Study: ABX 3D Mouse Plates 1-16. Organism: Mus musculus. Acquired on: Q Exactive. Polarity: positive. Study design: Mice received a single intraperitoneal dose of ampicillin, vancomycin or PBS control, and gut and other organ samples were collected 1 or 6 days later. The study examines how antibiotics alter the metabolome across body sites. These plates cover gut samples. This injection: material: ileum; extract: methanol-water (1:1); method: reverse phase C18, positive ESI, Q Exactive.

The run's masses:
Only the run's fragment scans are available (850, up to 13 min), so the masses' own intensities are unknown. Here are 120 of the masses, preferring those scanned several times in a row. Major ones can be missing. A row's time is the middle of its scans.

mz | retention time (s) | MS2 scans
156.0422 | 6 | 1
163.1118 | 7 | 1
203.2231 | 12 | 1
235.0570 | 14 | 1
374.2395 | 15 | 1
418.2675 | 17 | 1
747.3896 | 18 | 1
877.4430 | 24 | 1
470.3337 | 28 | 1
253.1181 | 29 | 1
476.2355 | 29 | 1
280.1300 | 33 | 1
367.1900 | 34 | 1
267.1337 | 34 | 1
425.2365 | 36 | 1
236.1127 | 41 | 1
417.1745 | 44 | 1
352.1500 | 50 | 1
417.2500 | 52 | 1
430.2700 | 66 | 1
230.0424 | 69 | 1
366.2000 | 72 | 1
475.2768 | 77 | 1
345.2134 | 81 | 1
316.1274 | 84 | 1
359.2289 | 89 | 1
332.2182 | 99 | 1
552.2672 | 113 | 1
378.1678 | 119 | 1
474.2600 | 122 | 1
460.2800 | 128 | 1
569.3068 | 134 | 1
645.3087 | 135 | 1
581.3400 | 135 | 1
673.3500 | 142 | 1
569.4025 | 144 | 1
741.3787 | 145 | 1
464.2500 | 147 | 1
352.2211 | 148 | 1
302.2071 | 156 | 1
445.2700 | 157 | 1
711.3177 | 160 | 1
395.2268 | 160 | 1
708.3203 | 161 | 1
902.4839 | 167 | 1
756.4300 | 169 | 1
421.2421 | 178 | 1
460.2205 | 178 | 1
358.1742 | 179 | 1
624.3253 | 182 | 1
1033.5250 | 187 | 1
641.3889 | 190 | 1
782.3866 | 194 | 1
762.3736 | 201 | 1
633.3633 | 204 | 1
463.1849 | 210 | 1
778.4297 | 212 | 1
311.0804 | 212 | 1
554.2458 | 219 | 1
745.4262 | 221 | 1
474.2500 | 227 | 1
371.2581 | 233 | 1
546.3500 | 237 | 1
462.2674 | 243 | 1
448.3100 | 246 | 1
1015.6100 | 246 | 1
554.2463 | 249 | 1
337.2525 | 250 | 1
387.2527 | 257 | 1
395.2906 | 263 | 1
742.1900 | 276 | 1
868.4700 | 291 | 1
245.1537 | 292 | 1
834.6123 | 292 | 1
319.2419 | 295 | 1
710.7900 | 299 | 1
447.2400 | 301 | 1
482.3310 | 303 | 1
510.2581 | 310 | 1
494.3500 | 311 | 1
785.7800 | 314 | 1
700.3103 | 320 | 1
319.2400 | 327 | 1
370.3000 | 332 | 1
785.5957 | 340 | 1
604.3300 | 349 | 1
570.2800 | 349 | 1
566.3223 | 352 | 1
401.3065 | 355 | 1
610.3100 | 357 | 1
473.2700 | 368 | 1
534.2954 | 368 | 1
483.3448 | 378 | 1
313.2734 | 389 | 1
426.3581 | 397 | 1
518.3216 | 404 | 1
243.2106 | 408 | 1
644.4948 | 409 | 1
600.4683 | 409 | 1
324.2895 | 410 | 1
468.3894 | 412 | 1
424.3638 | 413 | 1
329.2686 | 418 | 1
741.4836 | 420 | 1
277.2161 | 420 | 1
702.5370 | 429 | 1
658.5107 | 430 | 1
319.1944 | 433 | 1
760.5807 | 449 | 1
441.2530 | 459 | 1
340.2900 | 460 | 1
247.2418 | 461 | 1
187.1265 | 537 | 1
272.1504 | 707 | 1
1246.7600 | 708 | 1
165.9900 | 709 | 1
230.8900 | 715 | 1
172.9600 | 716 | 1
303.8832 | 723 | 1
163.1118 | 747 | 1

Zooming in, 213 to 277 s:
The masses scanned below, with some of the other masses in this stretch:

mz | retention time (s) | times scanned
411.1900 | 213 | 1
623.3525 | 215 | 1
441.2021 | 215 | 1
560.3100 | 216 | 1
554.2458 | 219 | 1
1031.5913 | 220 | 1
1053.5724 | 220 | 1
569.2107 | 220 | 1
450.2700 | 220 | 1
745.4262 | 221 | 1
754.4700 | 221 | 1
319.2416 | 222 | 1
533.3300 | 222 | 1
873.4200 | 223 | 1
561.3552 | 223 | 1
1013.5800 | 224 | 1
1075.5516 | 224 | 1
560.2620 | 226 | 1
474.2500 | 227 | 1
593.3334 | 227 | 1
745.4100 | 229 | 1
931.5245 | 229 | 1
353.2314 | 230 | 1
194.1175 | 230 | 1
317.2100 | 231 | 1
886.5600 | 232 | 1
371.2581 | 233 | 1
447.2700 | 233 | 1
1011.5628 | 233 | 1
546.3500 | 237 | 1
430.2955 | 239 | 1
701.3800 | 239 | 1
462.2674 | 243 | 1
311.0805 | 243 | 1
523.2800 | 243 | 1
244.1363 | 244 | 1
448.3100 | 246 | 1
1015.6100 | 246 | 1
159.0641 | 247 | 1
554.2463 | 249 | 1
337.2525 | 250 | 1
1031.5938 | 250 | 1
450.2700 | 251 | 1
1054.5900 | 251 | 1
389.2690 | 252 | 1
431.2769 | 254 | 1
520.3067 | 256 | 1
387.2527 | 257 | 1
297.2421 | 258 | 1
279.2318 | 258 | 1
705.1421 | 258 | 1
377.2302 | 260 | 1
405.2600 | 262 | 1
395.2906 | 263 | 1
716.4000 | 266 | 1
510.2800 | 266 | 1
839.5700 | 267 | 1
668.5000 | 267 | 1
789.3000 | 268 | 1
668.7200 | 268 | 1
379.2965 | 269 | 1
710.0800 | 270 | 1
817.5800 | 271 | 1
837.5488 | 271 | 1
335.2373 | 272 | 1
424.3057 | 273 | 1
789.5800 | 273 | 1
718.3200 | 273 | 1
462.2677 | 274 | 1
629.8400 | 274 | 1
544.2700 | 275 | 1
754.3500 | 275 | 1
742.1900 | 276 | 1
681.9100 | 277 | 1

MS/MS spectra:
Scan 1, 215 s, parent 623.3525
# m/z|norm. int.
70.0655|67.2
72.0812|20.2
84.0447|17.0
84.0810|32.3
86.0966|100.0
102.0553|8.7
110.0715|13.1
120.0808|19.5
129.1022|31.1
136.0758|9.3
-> By mass alone: 136.0758 C8H10NO+, 120.0808 C8H10N+, 110.0715 C5H8N3+, 102.0553 C4H8NO2+, 86.0966 C5H12N+, 84.0810 C5H10N+, 84.0447 C4H6NO+, 72.0812 C4H10N+, 70.0655 C4H8N+. Possible markers: 120.0808 (phenylalanine immonium), 86.0966 (leucine or isoleucine immonium), 84.0810 (lysine or pipecolate immonium).

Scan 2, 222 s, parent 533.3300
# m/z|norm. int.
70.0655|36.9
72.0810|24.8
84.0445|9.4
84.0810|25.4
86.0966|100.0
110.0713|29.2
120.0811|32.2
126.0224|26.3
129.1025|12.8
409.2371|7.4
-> By mass alone: 120.0811 C8H10N+, 110.0713 C5H8N3+, 86.0966 C5H12N+, 84.0810 C5H10N+, 84.0445 C4H6NO+, 72.0810 C4H10N+, 70.0655 C4H8N+. Possible markers: 120.0811 (phenylalanine immonium), 110.0713 (histidine immonium), 86.0966 (leucine or isoleucine immonium).

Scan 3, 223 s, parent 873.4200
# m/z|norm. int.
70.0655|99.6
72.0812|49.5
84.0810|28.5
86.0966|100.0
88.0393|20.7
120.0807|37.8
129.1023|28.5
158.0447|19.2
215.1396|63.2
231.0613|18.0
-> By mass alone: 120.0807 C8H10N+, 88.0393 C3H6NO2+, 86.0966 C5H12N+, 84.0810 C5H10N+, 72.0812 C4H10N+, 70.0655 C4H8N+. Possible markers: 120.0807 (phenylalanine immonium), 86.0966 (leucine or isoleucine immonium), 84.0810 (lysine or pipecolate immonium).

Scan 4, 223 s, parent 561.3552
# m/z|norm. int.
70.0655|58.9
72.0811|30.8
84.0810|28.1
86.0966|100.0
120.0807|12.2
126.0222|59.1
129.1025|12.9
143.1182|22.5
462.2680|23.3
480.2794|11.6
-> By mass alone: 143.1182 C7H15N2O+, 120.0807 C8H10N+, 86.0966 C5H12N+, 84.0810 C5H10N+, 72.0811 C4H10N+, 70.0655 C4H8N+. Possible markers: 86.0966 (leucine or isoleucine immonium), 84.0810 (lysine or pipecolate immonium), 70.0655 (proline immonium).

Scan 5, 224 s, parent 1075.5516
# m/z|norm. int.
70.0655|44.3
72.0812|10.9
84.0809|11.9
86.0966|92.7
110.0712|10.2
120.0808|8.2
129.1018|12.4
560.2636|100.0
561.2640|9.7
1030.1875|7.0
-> By mass alone: 120.0808 C8H10N+, 110.0712 C5H8N3+, 86.0966 C5H12N+, 84.0809 C5H10N+, 72.0812 C4H10N+, 70.0655 C4H8N+. Possible markers: 86.0966 (leucine or isoleucine immonium), 70.0655 (proline immonium).

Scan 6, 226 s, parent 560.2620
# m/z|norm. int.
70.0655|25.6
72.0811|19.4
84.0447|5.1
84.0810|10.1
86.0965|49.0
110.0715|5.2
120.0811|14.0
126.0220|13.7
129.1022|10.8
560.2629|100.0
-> By mass alone: 120.0811 C8H10N+, 110.0715 C5H8N3+, 86.0965 C5H12N+, 84.0810 C5H10N+, 84.0447 C4H6NO+, 72.0811 C4H10N+, 70.0655 C4H8N+. Possible markers: 120.0811 (phenylalanine immonium), 86.0965 (leucine or isoleucine immonium), 84.0810 (lysine or pipecolate immonium).

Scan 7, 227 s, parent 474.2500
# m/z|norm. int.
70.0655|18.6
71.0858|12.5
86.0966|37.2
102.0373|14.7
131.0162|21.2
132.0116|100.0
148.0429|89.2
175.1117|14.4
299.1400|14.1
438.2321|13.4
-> Ion C23H40NO7S+, likely [M+H]+ of C23H39NO7S; structure open.
Assigned peaks: m/z 70.0655 C4H8N+; m/z 71.0858 C5H11+; m/z 86.0966 C5H12N+; m/z 102.0373 C4H8NS+; m/z 131.0162 C5H7O2S+; m/z 132.0116 C4H6NO2S+; m/z 148.0429 C5H10NO2S+; m/z 175.1117 C12H15O+; m/z 438.2321 C23H36NO5S+ loss of 2 H2O

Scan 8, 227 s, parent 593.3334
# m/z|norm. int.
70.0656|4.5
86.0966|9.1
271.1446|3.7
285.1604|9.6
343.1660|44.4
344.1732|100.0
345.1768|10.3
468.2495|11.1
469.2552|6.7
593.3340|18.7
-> Ion C33H45N4O6+, likely [M+H]+ of C33H44N4O6; structure open. Class: Tetrapyrroles and derivatives.
Assigned peaks: m/z 70.0656 C4H8N+; m/z 86.0966 C5H12N+; m/z 285.1604 C17H21N2O2+; m/z 343.1660 C19H23N2O4+; m/z 344.1732 C19H24N2O4+•; m/z 468.2495 C26H34N3O5+; m/z 593.3340 C33H45N4O6+ (precursor)
Chance of each structure for C33H44N4O6 [M+H]+: CCC1=C(C)C(Cc2[nH]c(C=C3N=C(CC4NC(=O)C(C)C4CC)C(C)=C3CCC(=O)O)c(CCC(=O)O)c2C)NC1=O (in silico) (0.16); other (0.84)

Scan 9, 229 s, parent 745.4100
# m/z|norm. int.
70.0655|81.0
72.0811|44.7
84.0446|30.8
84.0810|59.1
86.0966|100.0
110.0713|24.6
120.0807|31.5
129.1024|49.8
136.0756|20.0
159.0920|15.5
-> By mass alone: 159.0920 C10H11N2+, 120.0807 C8H10N+, 110.0713 C5H8N3+, 86.0966 C5H12N+, 84.0810 C5H10N+, 84.0446 C4H6NO+, 72.0811 C4H10N+, 70.0655 C4H8N+. Possible markers: 159.0920 (tryptophan immonium), 120.0807 (phenylalanine immonium), 110.0713 (histidine immonium).

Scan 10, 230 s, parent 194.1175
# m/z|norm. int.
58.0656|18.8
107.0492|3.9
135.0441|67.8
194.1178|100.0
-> [M]+ of C11H16NO2; best candidate, uncertain: (4-carboxyphenyl)methyl-trimethylazanium, C[N+](C)(C)Cc1ccc(C(=O)O)cc1.
Assigned peaks: m/z 58.0656 C3H8N+; m/z 107.0492 C7H7O+ loss of C4H9NO; m/z 135.0441 C8H7O2+ loss of C3H9N; m/z 194.1178 C11H16NO2+ (precursor)
Chance of each structure for C11H16NO2 [M]+: (4-carboxyphenyl)methyl-trimethylazanium, C[N+](C)(C)Cc1ccc(C(=O)O)cc1 (0.58); (3-carboxyphenyl)methyl-trimethylazanium, C[N+](C)(C)Cc1cccc(C(=O)O)c1 (0.06); other (0.36)

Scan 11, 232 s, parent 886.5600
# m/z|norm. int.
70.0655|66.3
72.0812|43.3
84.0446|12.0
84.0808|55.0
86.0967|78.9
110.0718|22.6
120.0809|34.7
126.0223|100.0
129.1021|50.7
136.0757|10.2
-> By mass alone: 120.0809 C8H10N+, 86.0967 C5H12N+, 84.0808 C5H10N+, 84.0446 C4H6NO+, 72.0812 C4H10N+, 70.0655 C4H8N+. Possible markers: 120.0809 (phenylalanine immonium), 86.0967 (leucine or isoleucine immonium), 84.0808 (lysine or pipecolate immonium).

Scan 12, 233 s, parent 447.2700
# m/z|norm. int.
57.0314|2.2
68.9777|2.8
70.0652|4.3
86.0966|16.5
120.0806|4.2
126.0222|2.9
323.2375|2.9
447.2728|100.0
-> By mass alone: 120.0806 C8H10N+, 86.0966 C5H12N+, 70.0652 C4H8N+. Possible markers: 120.0806 (phenylalanine immonium), 86.0966 (leucine or isoleucine immonium), 70.0652 (proline immonium).

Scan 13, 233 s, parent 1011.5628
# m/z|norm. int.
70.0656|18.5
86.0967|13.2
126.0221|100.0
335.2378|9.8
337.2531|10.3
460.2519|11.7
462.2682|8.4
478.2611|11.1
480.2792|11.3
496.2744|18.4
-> By mass alone: 86.0967 C5H12N+, 70.0656 C4H8N+. Possible markers: 70.0656 (proline immonium).

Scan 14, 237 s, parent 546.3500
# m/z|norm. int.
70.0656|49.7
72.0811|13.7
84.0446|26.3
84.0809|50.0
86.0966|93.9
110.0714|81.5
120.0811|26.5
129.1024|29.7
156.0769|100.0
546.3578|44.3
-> Formula candidates: C25H48N5O8+, score 0.09. By mass alone: 156.0769 C6H10N3O2+, 120.0811 C8H10N+, 110.0714 C5H8N3+, 86.0966 C5H12N+, 84.0809 C5H10N+, 84.0446 C4H6NO+, 72.0811 C4H10N+, 70.0656 C4H8N+. Possible markers: 120.0811 (phenylalanine immonium), 110.0714 (histidine immonium), 86.0966 (leucine or isoleucine immonium).

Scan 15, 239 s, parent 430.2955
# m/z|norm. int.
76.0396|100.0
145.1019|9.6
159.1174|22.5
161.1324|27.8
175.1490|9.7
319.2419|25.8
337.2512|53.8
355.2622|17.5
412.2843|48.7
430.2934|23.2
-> [M+H-2H2O]+ of C26H43NO6, probably glycohyocholic acid, CC(CCC(=O)NCC(=O)O)C1CCC2C3C(O)C(O)C4CC(O)CCC4(C)C3CCC12C.
Assigned peaks: m/z 76.0396 C2H6NO2+; m/z 145.1019 C11H13+; m/z 159.1174 C12H15+; m/z 161.1324 C12H17+; m/z 175.1490 C13H19+; m/z 319.2419 C24H31+; m/z 355.2622 C24H35O2+ loss of C2H5NO2; m/z 412.2843 C26H38NO3+ loss of H2O; m/z 430.2934 C26H40NO4+ (precursor)
Chance of each structure for C26H43NO6 [M+H-2H2O]+: glycohyocholic acid, CC(CCC(=O)NCC(=O)O)C1CCC2C3C(O)C(O)C4CC(O)CCC4(C)C3CCC12C (0.85); other (0.15)

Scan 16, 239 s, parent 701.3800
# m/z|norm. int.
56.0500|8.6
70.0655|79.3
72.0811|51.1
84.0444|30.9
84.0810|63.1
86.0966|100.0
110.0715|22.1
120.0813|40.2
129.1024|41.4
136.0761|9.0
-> By mass alone: 136.0761 C8H10NO+, 120.0813 C8H10N+, 110.0715 C5H8N3+, 86.0966 C5H12N+, 84.0810 C5H10N+, 84.0444 C4H6NO+, 72.0811 C4H10N+, 70.0655 C4H8N+, 56.0500 C3H6N+. Possible markers: 120.0813 (phenylalanine immonium), 110.0715 (histidine immonium), 86.0966 (leucine or isoleucine immonium).

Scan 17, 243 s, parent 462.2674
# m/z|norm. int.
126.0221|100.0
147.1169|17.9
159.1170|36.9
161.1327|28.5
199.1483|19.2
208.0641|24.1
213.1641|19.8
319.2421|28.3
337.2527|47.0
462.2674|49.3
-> Tentative composition C26H40NO4S+.
Assigned peaks: m/z 126.0221 C2H8NO3S+; m/z 147.1169 C11H15+; m/z 159.1170 C12H15+; m/z 161.1327 C12H17+; m/z 199.1483 C15H19+; m/z 208.0641 C7H14NO4S+; m/z 213.1641 C16H21+; m/z 319.2421 C24H31+; m/z 337.2527 C24H33O+; m/z 462.2674 C26H40NO4S+ (precursor)

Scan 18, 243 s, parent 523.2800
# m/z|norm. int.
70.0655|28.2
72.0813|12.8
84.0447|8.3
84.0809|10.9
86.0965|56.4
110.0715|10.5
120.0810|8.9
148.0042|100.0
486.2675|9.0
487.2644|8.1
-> By mass alone: 120.0810 C8H10N+, 110.0715 C5H8N3+, 86.0965 C5H12N+, 84.0809 C5H10N+, 84.0447 C4H6NO+, 72.0813 C4H10N+, 70.0655 C4H8N+. Possible markers: 86.0965 (leucine or isoleucine immonium), 70.0655 (proline immonium).

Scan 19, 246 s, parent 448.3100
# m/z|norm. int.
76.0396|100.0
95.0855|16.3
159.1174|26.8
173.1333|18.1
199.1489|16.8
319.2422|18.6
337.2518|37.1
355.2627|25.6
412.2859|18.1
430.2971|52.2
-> By mass alone: 173.1333 C13H17+, 159.1174 C12H15+, 95.0855 C7H11+, 76.0396 C2H6NO2+.

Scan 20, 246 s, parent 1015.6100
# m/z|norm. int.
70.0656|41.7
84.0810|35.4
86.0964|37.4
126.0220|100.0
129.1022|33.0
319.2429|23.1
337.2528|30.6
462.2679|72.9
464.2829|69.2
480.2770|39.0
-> By mass alone: 86.0964 C5H12N+, 84.0810 C5H10N+, 70.0656 C4H8N+. Possible markers: 86.0964 (leucine or isoleucine immonium), 84.0810 (lysine or pipecolate immonium), 70.0656 (proline immonium).

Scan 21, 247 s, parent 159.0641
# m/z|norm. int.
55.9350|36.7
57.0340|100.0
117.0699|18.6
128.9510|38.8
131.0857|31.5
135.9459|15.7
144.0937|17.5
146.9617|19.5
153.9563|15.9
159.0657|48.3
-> Ion C7H11O4+, likely [M+H]+ of C7H10O4; structure open.

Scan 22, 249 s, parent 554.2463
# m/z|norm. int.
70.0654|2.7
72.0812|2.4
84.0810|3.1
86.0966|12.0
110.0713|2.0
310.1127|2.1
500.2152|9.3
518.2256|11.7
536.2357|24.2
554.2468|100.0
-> Formula candidates: C24H36N5O10+, score 0.25. Mass differences fit H2O to 536.2357, 2 H2O to 518.2256, 3 H2O to 500.2152. By mass alone: 110.0713 C5H8N3+, 86.0966 C5H12N+, 84.0810 C5H10N+, 72.0812 C4H10N+, 70.0654 C4H8N+. Possible markers: 86.0966 (leucine or isoleucine immonium).

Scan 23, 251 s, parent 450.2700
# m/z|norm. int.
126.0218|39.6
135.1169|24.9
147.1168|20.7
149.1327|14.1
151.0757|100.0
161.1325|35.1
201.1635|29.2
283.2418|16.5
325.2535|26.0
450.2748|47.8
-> [M+H-2H2O]+ of C25H43NO6S; a weak lead is CC(CC(=O)NCCS(=O)(=O)O)C1CCC2C3C(O)CC4CC(O)CCC4(C)C3CCC12C or something close to it. Class: Steroids and steroid derivatives.
Assigned peaks: m/z 126.0218 C2H8NO3S+; m/z 135.1169 C10H15+; m/z 147.1168 C11H15+; m/z 149.1327 C11H17+; m/z 151.0757 C9H11O2+; m/z 161.1325 C12H17+; m/z 201.1635 C15H21+; m/z 283.2418 C21H31+; m/z 325.2535 C23H33O+

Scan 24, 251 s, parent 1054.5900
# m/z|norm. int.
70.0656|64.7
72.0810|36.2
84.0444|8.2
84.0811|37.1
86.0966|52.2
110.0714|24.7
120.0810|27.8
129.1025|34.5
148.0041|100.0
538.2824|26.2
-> By mass alone: 120.0810 C8H10N+, 110.0714 C5H8N3+, 86.0966 C5H12N+, 84.0811 C5H10N+, 84.0444 C4H6NO+, 72.0810 C4H10N+, 70.0656 C4H8N+. Possible markers: 120.0810 (phenylalanine immonium), 110.0714 (histidine immonium), 86.0966 (leucine or isoleucine immonium).

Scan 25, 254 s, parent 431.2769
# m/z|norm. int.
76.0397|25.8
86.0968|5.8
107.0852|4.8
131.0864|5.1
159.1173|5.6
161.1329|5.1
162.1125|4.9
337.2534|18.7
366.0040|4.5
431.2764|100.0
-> By mass alone: 162.1125 C7H16NO3+, 161.1329 C12H17+, 159.1173 C12H15+, 131.0864 C10H11+, 107.0852 C8H11+, 86.0968 C5H12N+, 76.0397 C2H6NO2+. Possible markers: 86.0968 (leucine or isoleucine immonium).

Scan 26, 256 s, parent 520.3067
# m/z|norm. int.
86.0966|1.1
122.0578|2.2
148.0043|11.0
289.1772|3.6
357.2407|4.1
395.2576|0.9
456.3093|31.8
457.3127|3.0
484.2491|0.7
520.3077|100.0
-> Ion C27H47NNaO5S+, likely [M+Na]+ of C27H47NO5S; structure open. Class: Steroids and steroid derivatives.
Assigned peaks: m/z 122.0578 C5H9NNaO+; m/z 148.0043 C2H7NNaO3S+; m/z 289.1772 C16H26NaO3+; m/z 357.2407 C21H34NaO3+; m/z 456.3093 C26H43NNaO4+ loss of CH4OS; m/z 520.3077 C27H47NNaO5S+ (precursor)

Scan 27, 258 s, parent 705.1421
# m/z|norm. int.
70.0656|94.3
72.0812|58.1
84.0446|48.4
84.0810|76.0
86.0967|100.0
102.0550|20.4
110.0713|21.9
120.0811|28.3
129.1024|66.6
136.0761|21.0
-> By mass alone: 136.0761 C8H10NO+, 120.0811 C8H10N+, 110.0713 C5H8N3+, 102.0550 C4H8NO2+, 86.0967 C5H12N+, 84.0810 C5H10N+, 84.0446 C4H6NO+, 72.0812 C4H10N+, 70.0656 C4H8N+. Possible markers: 136.0761 (tyrosine immonium), 120.0811 (phenylalanine immonium), 110.0713 (histidine immonium).

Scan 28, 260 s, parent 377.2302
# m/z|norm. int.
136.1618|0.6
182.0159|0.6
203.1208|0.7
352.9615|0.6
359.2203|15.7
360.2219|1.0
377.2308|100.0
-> Ion C20H34NaO5+, likely [M+Na]+ of C20H34O5; structure open.
Assigned peaks: m/z 359.2203 C20H32NaO4+ loss of H2O; m/z 377.2308 C20H34NaO5+ (precursor)
Chance of each structure for C20H34O5 [M+Na]+: dinoprost, CCCCCC(O)C=CC1C(O)CC(O)C1CC=CCCCC(=O)O (0.46); alprostadil, CCCCCC(O)C=CC1C(O)CC(=O)C1CCCCCCC(=O)O (0.11); other (0.43)

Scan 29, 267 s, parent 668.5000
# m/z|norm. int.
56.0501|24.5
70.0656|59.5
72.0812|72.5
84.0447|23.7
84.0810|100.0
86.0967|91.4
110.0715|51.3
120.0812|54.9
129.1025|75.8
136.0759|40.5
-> Tentative composition C40H66N3O5+.
Assigned peaks: m/z 56.0501 C3H6N+; m/z 70.0656 C4H8N+; m/z 72.0812 C4H10N+; m/z 84.0447 C4H6NO+; m/z 84.0810 C5H10N+; m/z 86.0967 C5H12N+; m/z 110.0715 C5H8N3+; m/z 120.0812 C8H10N+; m/z 136.0759 C8H10NO+

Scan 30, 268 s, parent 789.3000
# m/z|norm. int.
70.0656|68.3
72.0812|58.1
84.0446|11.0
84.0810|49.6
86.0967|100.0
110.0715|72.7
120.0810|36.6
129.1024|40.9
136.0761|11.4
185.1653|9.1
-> By mass alone: 136.0761 C8H10NO+, 120.0810 C8H10N+, 110.0715 C5H8N3+, 86.0967 C5H12N+, 84.0810 C5H10N+, 84.0446 C4H6NO+, 72.0812 C4H10N+, 70.0656 C4H8N+. Possible markers: 120.0810 (phenylalanine immonium), 110.0715 (histidine immonium), 86.0967 (leucine or isoleucine immonium).

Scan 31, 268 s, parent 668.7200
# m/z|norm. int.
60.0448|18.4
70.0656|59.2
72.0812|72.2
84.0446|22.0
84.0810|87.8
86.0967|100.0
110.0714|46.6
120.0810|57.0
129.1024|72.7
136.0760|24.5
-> By mass alone: 136.0760 C8H10NO+, 120.0810 C8H10N+, 110.0714 C5H8N3+, 86.0967 C5H12N+, 84.0810 C5H10N+, 84.0446 C4H6NO+, 72.0812 C4H10N+, 70.0656 C4H8N+, 60.0448 C2H6NO+. Possible markers: 136.0760 (tyrosine immonium), 120.0810 (phenylalanine immonium), 110.0714 (histidine immonium).

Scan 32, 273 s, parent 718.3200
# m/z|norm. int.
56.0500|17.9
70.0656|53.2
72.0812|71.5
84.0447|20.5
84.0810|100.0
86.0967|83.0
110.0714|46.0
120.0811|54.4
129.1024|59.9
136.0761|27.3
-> By mass alone: 136.0761 C8H10NO+, 120.0811 C8H10N+, 110.0714 C5H8N3+, 86.0967 C5H12N+, 84.0810 C5H10N+, 84.0447 C4H6NO+, 72.0812 C4H10N+, 70.0656 C4H8N+, 56.0500 C3H6N+. Possible markers: 136.0761 (tyrosine immonium), 120.0811 (phenylalanine immonium), 110.0714 (histidine immonium).

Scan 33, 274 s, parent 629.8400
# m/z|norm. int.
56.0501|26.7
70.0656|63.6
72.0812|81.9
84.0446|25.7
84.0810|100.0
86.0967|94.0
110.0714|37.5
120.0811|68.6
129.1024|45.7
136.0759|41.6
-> By mass alone: 136.0759 C8H10NO+, 120.0811 C8H10N+, 110.0714 C5H8N3+, 86.0967 C5H12N+, 84.0810 C5H10N+, 84.0446 C4H6NO+, 72.0812 C4H10N+, 70.0656 C4H8N+, 56.0501 C3H6N+. Possible markers: 136.0759 (tyrosine immonium), 120.0811 (phenylalanine immonium), 110.0714 (histidine immonium).

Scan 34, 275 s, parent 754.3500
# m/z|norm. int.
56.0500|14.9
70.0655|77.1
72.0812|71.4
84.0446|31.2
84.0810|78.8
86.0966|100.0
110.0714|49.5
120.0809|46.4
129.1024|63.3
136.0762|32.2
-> By mass alone: 136.0762 C8H10NO+, 120.0809 C8H10N+, 110.0714 C5H8N3+, 86.0966 C5H12N+, 84.0810 C5H10N+, 84.0446 C4H6NO+, 72.0812 C4H10N+, 70.0655 C4H8N+, 56.0500 C3H6N+. Possible markers: 136.0762 (tyrosine immonium), 120.0809 (phenylalanine immonium), 110.0714 (histidine immonium).

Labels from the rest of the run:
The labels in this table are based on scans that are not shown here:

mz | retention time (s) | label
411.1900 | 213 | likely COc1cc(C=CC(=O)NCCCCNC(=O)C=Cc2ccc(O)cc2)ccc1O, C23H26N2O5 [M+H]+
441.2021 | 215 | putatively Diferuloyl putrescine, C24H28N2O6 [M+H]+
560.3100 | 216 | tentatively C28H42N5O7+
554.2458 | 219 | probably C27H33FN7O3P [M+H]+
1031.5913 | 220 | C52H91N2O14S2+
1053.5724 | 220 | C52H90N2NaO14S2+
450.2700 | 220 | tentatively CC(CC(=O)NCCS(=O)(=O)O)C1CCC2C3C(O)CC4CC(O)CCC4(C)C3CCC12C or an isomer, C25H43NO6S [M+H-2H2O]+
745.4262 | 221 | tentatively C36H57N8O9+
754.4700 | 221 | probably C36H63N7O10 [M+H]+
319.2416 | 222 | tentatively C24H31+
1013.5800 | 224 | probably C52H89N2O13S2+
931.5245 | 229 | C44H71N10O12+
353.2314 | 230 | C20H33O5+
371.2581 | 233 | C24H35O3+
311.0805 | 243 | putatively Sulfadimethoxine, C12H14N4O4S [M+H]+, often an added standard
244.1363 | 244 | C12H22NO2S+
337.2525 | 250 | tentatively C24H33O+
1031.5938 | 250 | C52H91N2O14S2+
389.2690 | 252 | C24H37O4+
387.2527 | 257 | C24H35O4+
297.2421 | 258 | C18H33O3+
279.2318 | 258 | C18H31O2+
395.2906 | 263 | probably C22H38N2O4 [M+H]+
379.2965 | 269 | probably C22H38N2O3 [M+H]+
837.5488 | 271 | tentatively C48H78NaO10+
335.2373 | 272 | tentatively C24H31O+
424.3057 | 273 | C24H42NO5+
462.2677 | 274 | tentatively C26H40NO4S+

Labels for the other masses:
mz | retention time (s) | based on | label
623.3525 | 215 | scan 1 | unlabelled
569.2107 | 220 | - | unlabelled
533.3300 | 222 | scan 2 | unlabelled
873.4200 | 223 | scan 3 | unlabelled
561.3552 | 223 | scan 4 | unlabelled
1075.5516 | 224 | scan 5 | unlabelled
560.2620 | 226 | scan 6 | unlabelled
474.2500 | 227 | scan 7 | probably C23H39NO7S [M+H]+
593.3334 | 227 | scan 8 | probably C33H44N4O6 [M+H]+
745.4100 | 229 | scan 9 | unlabelled
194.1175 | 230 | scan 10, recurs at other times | tentatively (4-carboxyphenyl)methyl-trimethylazanium, C11H16NO2 [M]+, usually a lab contaminant (perhaps background, or a peak's tail)
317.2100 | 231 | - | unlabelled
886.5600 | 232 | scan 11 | unlabelled
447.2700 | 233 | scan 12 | unlabelled
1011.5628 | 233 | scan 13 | unlabelled
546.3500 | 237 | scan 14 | unlabelled
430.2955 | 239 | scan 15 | likely glycohyocholic acid, C26H43NO6 [M+H-2H2O]+
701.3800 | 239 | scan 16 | unlabelled
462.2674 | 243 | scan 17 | tentatively C26H40NO4S+
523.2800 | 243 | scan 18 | unlabelled
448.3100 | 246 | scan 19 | unlabelled
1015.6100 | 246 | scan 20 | unlabelled
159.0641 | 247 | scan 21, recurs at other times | probably C7H10O4 [M+H]+ (perhaps background, or a peak's tail)
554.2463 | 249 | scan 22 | unlabelled
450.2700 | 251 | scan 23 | tentatively CC(CC(=O)NCCS(=O)(=O)O)C1CCC2C3C(O)CC4CC(O)CCC4(C)C3CCC12C or an isomer, C25H43NO6S [M+H-2H2O]+
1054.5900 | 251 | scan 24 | unlabelled
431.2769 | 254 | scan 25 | unlabelled
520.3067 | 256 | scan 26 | probably C27H47NO5S [M+Na]+
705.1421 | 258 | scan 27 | unlabelled
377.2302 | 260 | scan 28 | probably C20H34O5 [M+Na]+
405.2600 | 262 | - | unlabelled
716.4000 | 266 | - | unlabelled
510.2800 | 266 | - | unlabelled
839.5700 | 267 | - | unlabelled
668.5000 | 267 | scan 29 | tentatively C40H66N3O5+
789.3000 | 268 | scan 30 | unlabelled
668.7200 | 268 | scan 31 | unlabelled
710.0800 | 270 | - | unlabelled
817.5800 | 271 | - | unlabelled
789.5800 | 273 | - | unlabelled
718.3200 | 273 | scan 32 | unlabelled
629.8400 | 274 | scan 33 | unlabelled
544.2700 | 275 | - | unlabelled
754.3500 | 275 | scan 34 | unlabelled
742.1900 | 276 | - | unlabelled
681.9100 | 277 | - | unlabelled